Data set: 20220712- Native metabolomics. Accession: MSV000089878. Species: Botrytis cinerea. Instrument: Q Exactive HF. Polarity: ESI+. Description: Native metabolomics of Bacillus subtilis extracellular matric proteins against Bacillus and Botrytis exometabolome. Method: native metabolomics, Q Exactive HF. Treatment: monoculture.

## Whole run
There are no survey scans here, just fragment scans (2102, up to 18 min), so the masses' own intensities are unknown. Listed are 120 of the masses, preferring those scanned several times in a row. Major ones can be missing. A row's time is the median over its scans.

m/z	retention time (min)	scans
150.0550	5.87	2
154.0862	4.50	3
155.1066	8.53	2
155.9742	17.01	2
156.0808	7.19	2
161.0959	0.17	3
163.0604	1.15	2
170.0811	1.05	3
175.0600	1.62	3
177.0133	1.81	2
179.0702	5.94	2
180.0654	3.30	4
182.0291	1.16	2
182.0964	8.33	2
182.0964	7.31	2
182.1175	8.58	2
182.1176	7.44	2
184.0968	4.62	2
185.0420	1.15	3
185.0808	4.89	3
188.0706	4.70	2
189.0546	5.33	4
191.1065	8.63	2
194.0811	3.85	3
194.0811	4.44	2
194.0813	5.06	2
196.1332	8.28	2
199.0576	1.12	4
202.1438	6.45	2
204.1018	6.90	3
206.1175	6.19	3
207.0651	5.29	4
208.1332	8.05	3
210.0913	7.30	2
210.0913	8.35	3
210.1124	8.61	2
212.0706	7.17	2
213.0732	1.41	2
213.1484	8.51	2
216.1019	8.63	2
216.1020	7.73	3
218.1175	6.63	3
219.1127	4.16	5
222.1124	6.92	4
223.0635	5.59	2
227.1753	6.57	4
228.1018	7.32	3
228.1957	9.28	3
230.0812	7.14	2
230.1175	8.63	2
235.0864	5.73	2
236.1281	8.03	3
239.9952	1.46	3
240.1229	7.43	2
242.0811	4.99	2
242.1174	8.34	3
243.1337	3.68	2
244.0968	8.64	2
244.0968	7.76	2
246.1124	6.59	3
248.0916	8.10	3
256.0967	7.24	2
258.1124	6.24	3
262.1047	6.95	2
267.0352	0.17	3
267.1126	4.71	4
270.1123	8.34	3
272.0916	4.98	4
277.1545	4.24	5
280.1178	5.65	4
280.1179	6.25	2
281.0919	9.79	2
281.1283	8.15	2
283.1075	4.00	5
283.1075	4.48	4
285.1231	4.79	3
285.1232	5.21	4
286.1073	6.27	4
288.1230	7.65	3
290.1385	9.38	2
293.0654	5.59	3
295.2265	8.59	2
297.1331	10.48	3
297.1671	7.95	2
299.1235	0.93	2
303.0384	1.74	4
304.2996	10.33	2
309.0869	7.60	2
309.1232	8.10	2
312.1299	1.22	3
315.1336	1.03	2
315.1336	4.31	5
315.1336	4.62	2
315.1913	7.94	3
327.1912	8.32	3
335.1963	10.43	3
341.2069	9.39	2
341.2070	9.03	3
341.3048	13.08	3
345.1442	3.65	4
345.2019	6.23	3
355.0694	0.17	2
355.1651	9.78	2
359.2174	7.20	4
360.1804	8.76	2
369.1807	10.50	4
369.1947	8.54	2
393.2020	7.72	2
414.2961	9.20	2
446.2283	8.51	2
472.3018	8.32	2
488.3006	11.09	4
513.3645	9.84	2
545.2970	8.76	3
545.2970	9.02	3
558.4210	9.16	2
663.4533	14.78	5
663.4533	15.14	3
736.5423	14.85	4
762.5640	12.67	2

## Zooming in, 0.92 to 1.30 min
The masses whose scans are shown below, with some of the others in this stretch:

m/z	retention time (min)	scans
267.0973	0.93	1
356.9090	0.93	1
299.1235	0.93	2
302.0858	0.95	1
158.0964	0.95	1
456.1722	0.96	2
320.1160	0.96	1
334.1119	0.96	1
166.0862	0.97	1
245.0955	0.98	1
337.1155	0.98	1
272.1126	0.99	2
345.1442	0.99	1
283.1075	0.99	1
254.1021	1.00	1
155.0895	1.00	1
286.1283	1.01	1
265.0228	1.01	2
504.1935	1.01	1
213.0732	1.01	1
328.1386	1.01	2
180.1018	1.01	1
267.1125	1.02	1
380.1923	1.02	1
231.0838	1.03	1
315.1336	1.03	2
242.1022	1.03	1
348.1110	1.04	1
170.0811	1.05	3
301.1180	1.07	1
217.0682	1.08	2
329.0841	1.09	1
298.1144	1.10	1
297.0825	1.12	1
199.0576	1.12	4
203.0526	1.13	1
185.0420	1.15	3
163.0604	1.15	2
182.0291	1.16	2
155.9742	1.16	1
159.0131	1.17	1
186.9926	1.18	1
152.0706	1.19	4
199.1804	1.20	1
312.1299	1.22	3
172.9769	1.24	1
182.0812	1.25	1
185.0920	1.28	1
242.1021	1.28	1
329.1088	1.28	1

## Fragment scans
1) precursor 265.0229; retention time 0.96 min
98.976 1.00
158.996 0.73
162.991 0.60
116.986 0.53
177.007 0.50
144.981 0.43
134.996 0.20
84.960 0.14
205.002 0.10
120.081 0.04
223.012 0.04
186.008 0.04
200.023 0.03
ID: Reads as calcium adduct ion (CaC7H13O8+).

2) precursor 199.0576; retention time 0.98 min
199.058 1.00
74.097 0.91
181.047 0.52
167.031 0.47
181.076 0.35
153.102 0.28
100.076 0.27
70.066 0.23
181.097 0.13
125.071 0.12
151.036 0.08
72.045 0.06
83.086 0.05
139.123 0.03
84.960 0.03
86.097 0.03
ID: Mass differences fit H2O to 181.047, CH4O to 167.031. Small ions: 125.071 C6H9N2O+.

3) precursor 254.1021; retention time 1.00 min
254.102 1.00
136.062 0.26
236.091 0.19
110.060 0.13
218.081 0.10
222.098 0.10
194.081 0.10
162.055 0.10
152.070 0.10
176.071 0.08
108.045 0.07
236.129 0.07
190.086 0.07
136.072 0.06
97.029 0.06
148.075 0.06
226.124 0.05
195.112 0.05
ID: Best ion formula, uncertain: C12H16NO5+.
Peaks:
- 254.102 = C12H16NO5+ precursor
- 218.081 = C12H12NO3+ loss of 2 H2O
- 194.081 = C10H12NO3+ loss of C2H4O2
- 190.086 = C11H12NO2+ loss of CH2O2 + H2O
- 176.071 = C10H10NO2+ loss of C2H6O3
- 162.055 = C9H8NO2+ loss of C3H8O3
- 152.070 = C8H10NO2+
- 148.075 = C9H10NO+
- 110.060 = C6H8NO+
- 108.045 = C6H6NO+
- 97.029 = C5H5O2+

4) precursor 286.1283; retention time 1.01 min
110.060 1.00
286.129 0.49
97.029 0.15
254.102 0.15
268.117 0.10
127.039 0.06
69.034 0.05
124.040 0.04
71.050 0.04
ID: Ion C13H20NO6+, likely [M+H]+ of C13H19NO6; structure open.
Possible structures for C13H19NO6 [M+H]+ (probability):
- 0.05 COC1C(CO)OC(Oc2ccc(N)cc2)C(O)C1O
- 0.04 2-(4-aminophenoxy)-6-(methoxymethyl)oxane-3,4,5-triol, COCC1OC(Oc2ccc(N)cc2)C(O)C(O)C1O
- 0.04 COC1C(O)C(CO)OC(Oc2ccc(N)cc2)C1O
- 0.87 not listed
Peaks:
- 286.129 = C13H20NO6+ precursor
- 254.102 = C12H16NO5+ loss of CH4O
- 127.039 = C6H7O3+
- 124.040 = C6H6NO2+
- 110.060 = C6H8NO+
- 97.029 = C5H5O2+
- 71.050 = C4H7O+
- 69.034 = C4H5O+

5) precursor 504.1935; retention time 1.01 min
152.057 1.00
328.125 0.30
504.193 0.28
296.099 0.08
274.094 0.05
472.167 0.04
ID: Not annotated.

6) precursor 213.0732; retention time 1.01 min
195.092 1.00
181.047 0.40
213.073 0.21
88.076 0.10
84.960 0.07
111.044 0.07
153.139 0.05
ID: Ion C8H14NaO5+, likely [M+Na]+ of C8H14O5; structure open. Some main peaks are unassigned, so the spectrum may be mixed.

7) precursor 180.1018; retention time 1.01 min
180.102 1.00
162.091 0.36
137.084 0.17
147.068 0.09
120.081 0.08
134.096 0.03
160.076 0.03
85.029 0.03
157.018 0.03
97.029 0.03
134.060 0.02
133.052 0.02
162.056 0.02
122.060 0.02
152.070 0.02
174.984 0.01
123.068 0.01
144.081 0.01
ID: The ion is C10H14NO2+.
Peaks:
- 180.102 = C10H14NO2+ precursor
- 162.091 = C10H12NO+ loss of H2O
- 152.070 = C8H10NO2+ loss of C2H4
- 147.068 = C9H9NO+•
- 137.084 = C8H11NO+•
- 134.096 = C9H12N+ loss of CH2O2
- 134.060 = C8H8NO+ loss of C2H6O
- 122.060 = C7H8NO+ loss of C3H6O
- 120.081 = C8H10N+ loss of C2H4O2
- 97.029 = C5H5O2+ loss of C5H9N
- 85.029 = C4H5O2+ loss of C6H9N

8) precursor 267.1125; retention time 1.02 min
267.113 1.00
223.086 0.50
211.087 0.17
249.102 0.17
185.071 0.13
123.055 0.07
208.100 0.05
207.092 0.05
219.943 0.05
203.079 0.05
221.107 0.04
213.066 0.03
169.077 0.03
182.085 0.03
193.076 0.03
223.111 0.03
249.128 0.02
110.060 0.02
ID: Ion C16H15N2O2+, likely [M+H]+ of C16H14N2O2; structure open.
Possible structures for C16H14N2O2 [M+H]+ (probability):
- 0.11 O=CCCCC(=O)c1nccc2c1[nH]c1ccccc12 (in silico)
- 0.05 CC(=O)CCC(=O)c1nccc2c1[nH]c1ccccc12 (in silico)
- 0.84 not listed
Peaks:
- 267.113 = C16H15N2O2+ precursor
- 249.102 = C16H13N2O+ loss of H2O
- 223.086 = C14H11N2O+ loss of C2H4O
- 221.107 = C15H13N2+ loss of CH2O2
- 213.066 = C12H9N2O2+ loss of C4H6
- 211.087 = C13H11N2O+ loss of C3H4O
- 208.100 = C14H12N2+•
- 207.092 = C14H11N2+ loss of C2H4O2
- 193.076 = C13H9N2+ loss of C3H6O2
- 185.071 = C11H9N2O+ loss of C5H6O
- 169.077 = C11H9N2+ loss of C5H6O2
- 123.055 = C6H7N2O+

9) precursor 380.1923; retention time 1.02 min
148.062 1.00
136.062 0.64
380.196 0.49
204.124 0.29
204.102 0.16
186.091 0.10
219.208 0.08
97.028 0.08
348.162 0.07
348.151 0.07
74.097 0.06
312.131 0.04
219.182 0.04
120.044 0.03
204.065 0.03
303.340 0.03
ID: Ion C17H26N5O5+, likely [M+H]+ of C17H25N5O5; structure open.
Peaks:
- 380.196 = C17H26N5O5+ precursor
- 204.102 = C12H14NO2+
- 186.091 = C12H12NO+
- 148.062 = C6H6N5+
- 136.062 = C5H6N5+
- 97.028 = C5H5O2+
- 74.097 = C4H12N+

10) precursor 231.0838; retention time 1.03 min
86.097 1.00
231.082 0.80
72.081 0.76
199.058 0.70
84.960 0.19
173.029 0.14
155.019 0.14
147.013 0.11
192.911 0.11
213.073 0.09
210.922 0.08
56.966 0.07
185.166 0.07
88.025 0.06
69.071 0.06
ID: Mass differences fit CH4O to 199.058.

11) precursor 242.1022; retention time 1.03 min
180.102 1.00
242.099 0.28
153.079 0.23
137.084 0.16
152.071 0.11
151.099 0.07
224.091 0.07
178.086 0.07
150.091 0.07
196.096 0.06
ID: Ion C11H16NO5+, likely [M+H]+ of C11H15NO5; structure open.
Possible structures for C11H15NO5 [M+H]+ (probability):
- 0.10 Cc1ncc(COC(=O)C(C)O)c(CO)c1O
- 0.04 COc1ncc(C(O)C(O)CC(=O)O)cc1C
- 0.04 Cc1ncc(CC(C)(O)C(=O)O)c(CO)c1O (in silico)
- 0.82 not listed
Peaks:
- 224.091 = C11H14NO4+ loss of H2O
- 180.102 = C10H14NO2+ loss of CH2O3
- 178.086 = C10H12NO2+ loss of CH2O2 + H2O
- 153.079 = C8H11NO2+•
- 152.071 = C8H10NO2+ loss of C3H6O3
- 150.091 = C9H12NO+ loss of C2H4O4
- 137.084 = C8H11NO+•

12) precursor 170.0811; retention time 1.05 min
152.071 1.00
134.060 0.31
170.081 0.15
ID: [M+H]+ of C8H11NO3: pyridoxine, Cc1ncc(CO)c(CO)c1O.
Possible structures for C8H11NO3 [M+H]+ (probability):
- 0.91 pyridoxine, Cc1ncc(CO)c(CO)c1O
- 0.09 not listed
Peaks:
- 170.081 = C8H12NO3+ precursor
- 152.071 = C8H10NO2+ loss of H2O
- 134.060 = C8H8NO+ loss of 2 H2O

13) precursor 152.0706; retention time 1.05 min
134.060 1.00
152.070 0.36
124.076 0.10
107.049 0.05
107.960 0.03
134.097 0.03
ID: The ion is C8H10NO2+.
Peaks:
- 152.070 = C8H10NO2+ precursor
- 134.060 = C8H8NO+ loss of H2O
- 124.076 = C7H10NO+ loss of CO
- 107.049 = C7H7O+ loss of CH3NO

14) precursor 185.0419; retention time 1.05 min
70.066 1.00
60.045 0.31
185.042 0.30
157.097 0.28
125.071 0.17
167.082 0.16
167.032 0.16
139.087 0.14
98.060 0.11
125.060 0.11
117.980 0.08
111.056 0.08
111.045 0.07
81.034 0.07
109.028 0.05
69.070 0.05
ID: Mass differences fit H2O to 167.032. Small ions: 111.056 C5H7N2O+.

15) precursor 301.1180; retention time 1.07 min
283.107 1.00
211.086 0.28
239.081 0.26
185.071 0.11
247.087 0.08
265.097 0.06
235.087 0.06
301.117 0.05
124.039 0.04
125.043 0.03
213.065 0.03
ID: [M+H]+ of C16H16N2O4; best candidate, uncertain: 3,4,5-trihydroxy-1-(9H-pyrido[3,4-b]indol-1-yl)pentan-1-one, O=C(CC(O)C(O)CO)c1nccc2c1[nH]c1ccccc12.
Possible structures for C16H16N2O4 [M+H]+ (probability):
- 0.64 3,4,5-trihydroxy-1-(9H-pyrido[3,4-b]indol-1-yl)pentan-1-one, O=C(CC(O)C(O)CO)c1nccc2c1[nH]c1ccccc12
- 0.03 3,4,5-trihydroxy-2-(9H-pyrido[3,4-b]indol-1-yl)pentanal, O=CC(c1nccc2c1[nH]c1ccccc12)C(O)C(O)CO
- 0.33 not listed
Peaks:
- 301.117 = C16H17N2O4+ precursor
- 283.107 = C16H15N2O3+ loss of H2O
- 265.097 = C16H13N2O2+ loss of 2 H2O
- 247.087 = C16H11N2O+ loss of 3 H2O
- 239.081 = C14H11N2O2+ loss of C2H6O2
- 235.087 = C15H11N2O+
- 211.086 = C13H11N2O+ loss of C3H6O3
- 185.071 = C11H9N2O+

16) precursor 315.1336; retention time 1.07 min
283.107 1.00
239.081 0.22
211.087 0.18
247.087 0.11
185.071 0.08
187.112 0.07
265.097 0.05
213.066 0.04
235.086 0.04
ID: Ion C17H19N2O4+, likely [M+H]+ of C17H18N2O4; structure open.
Possible structures for C17H18N2O4 [M+H]+ (probability):
- 0.18 COC(CC(=O)c1nccc2c1[nH]c1ccccc12)C(O)CO (in silico)
- 0.82 not listed
Peaks:
- 283.107 = C16H15N2O3+ loss of CH4O
- 265.097 = C16H13N2O2+
- 247.087 = C16H11N2O+
- 239.081 = C14H11N2O2+ loss of C3H8O2
- 235.086 = C15H11N2O+
- 213.066 = C12H9N2O2+
- 211.087 = C13H11N2O+
- 187.112 = C13H15O+
- 185.071 = C11H9N2O+

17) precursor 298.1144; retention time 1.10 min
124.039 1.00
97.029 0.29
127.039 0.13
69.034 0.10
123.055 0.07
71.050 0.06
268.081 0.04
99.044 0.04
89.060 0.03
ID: Best ion formula, uncertain: C11H16N5O5+.
Peaks:
- 127.039 = C6H7O3+
- 124.039 = C6H6NO2+
- 123.055 = C6H7N2O+
- 97.029 = C5H5O2+
- 71.050 = C4H7O+
- 69.034 = C4H5O+

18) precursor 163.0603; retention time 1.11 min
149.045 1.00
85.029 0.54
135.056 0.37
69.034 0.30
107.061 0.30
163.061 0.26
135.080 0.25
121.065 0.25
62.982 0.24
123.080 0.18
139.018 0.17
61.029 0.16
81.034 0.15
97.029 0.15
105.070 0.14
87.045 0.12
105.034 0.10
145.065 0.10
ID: Reads as siloxane background ion.

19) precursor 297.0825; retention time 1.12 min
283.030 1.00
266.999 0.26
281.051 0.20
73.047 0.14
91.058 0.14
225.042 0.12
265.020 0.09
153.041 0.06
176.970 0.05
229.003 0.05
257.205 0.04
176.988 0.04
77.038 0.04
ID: Reads as iron adduct ion (FeC10H25O4S+).

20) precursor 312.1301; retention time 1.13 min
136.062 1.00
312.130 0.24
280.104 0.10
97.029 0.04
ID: Ion C12H18N5O5+, likely [M+H]+ of C12H17N5O5; structure open.
Peaks:
- 312.130 = C12H18N5O5+ precursor
- 280.104 = C11H14N5O4+ loss of CH4O
- 136.062 = C5H6N5+

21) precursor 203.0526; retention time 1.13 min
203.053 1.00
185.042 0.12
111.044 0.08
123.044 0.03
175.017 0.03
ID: The ion is C6H12NaO6+.
Peaks:
- 203.053 = C6H12NaO6+ precursor
- 185.042 = C6H10NaO5+ loss of H2O
- 111.044 = C6H7O2+

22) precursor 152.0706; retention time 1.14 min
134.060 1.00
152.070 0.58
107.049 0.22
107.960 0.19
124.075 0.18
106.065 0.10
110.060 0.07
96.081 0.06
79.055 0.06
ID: The ion is C8H10NO2+.
Peaks:
- 152.070 = C8H10NO2+ precursor
- 134.060 = C8H8NO+ loss of H2O
- 124.075 = C7H10NO+ loss of CO
- 110.060 = C6H8NO+ loss of C2H2O
- 107.049 = C7H7O+ loss of CH3NO
- 106.065 = C7H8N+ loss of CH2O2
- 96.081 = C6H10N+ loss of C2O2
- 79.055 = C6H7+ loss of C2H3NO2

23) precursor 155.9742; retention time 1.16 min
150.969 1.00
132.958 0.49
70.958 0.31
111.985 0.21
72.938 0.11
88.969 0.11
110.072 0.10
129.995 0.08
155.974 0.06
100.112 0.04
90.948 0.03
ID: Reads as inorganic or metal-containing ion.

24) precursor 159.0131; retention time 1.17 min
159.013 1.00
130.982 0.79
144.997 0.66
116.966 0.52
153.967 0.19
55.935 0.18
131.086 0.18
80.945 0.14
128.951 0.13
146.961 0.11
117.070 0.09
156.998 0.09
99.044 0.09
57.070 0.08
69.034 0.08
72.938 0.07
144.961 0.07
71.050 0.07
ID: Reads as inorganic or metal-containing ion.

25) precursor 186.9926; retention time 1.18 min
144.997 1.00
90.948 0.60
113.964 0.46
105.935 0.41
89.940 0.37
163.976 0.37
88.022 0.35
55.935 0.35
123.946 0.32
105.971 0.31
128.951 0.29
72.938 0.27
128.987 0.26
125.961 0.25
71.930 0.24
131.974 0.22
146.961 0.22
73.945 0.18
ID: Reads as inorganic or metal-containing ion.

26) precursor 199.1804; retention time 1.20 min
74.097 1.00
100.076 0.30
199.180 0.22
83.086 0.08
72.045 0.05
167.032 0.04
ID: Ion C11H23N2O+, likely [M+H]+ of C11H22N2O; structure open.
Possible structures for C11H22N2O [M+H]+ (probability):
- 0.20 3-cyclohexyl-1,1-diethylurea, CCN(CC)C(=O)NC1CCCCC1
- 0.80 not listed
Peaks:
- 199.180 = C11H23N2O+ precursor
- 100.076 = C5H10NO+ loss of C6H13N
- 83.086 = C6H11+
- 74.097 = C4H12N+
- 72.045 = C3H6NO+

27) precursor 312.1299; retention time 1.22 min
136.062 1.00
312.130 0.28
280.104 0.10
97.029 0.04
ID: Ion C12H18N5O5+, likely [M+H]+ of C12H17N5O5; structure open.
Peaks:
- 312.130 = C12H18N5O5+ precursor
- 280.104 = C11H14N5O4+ loss of CH4O
- 136.062 = C5H6N5+
- 97.029 = C5H5O2+

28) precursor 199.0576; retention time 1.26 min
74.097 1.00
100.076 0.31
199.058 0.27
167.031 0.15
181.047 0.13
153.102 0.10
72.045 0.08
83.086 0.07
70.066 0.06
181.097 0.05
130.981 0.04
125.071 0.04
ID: Best ion formula, uncertain: C7H12NaO5+. Some main peaks are unassigned, so the spectrum may be mixed.

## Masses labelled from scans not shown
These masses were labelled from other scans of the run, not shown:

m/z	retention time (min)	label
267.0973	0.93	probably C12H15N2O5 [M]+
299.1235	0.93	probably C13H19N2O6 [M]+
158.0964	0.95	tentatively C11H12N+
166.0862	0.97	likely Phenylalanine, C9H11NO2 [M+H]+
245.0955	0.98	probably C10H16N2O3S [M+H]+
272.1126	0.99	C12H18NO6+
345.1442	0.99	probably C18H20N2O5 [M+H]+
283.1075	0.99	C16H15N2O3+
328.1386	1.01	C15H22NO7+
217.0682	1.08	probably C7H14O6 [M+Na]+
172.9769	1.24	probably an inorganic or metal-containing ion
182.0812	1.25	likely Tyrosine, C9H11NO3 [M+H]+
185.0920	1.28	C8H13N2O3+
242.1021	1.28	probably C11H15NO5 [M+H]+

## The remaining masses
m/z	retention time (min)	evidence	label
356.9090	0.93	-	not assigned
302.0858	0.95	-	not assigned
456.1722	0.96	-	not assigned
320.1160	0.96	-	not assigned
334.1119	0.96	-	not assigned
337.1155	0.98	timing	probably [M+Na]+ of the molecule that gives 315.1336 (C17H18N2O4)
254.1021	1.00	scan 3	tentatively C12H16NO5+
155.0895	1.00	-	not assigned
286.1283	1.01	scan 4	probably C13H19NO6 [M+H]+
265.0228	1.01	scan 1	probably a calcium adduct ion
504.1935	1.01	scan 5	not assigned
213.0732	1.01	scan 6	probably C8H14O5 [M+Na]+ (the spectrum may be mixed)
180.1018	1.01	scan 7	C10H14NO2+
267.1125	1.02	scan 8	probably C16H14N2O2 [M+H]+
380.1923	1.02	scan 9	probably C17H25N5O5 [M+H]+
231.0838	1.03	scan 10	not assigned
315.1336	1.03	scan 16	probably C17H18N2O4 [M+H]+
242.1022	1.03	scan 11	probably C11H15NO5 [M+H]+
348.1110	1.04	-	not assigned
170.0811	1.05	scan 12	pyridoxine, C8H11NO3 [M+H]+
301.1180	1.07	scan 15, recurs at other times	tentatively 3,4,5-trihydroxy-1-(9H-pyrido[3,4-b]indol-1-yl)pentan-1-one, C16H16N2O4 [M+H]+ (perhaps background, or a peak's tail)
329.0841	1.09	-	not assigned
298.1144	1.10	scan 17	tentatively C11H16N5O5+
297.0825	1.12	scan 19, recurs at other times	probably an iron adduct ion (perhaps background, or a peak's tail)
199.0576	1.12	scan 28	tentatively C7H12NaO5+ (the spectrum may be mixed)
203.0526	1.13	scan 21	C6H12NaO6+
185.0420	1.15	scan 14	not assigned
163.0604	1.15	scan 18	probably a siloxane background ion
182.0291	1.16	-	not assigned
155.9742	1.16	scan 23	probably an inorganic or metal-containing ion
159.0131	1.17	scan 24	probably an inorganic or metal-containing ion
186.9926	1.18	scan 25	probably an inorganic or metal-containing ion
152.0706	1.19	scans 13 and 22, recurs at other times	C8H10NO2+ (perhaps background, or a peak's tail)
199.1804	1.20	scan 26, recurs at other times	probably C11H22N2O [M+H]+ (perhaps background, or a peak's tail)
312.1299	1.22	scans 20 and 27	probably C12H17N5O5 [M+H]+
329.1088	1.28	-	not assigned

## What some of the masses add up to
- At 1.03 min, 2 masses probably come from one molecule, C17H18N2O4: 315.1336 [M+H]+ and 337.1155 [M+Na]+.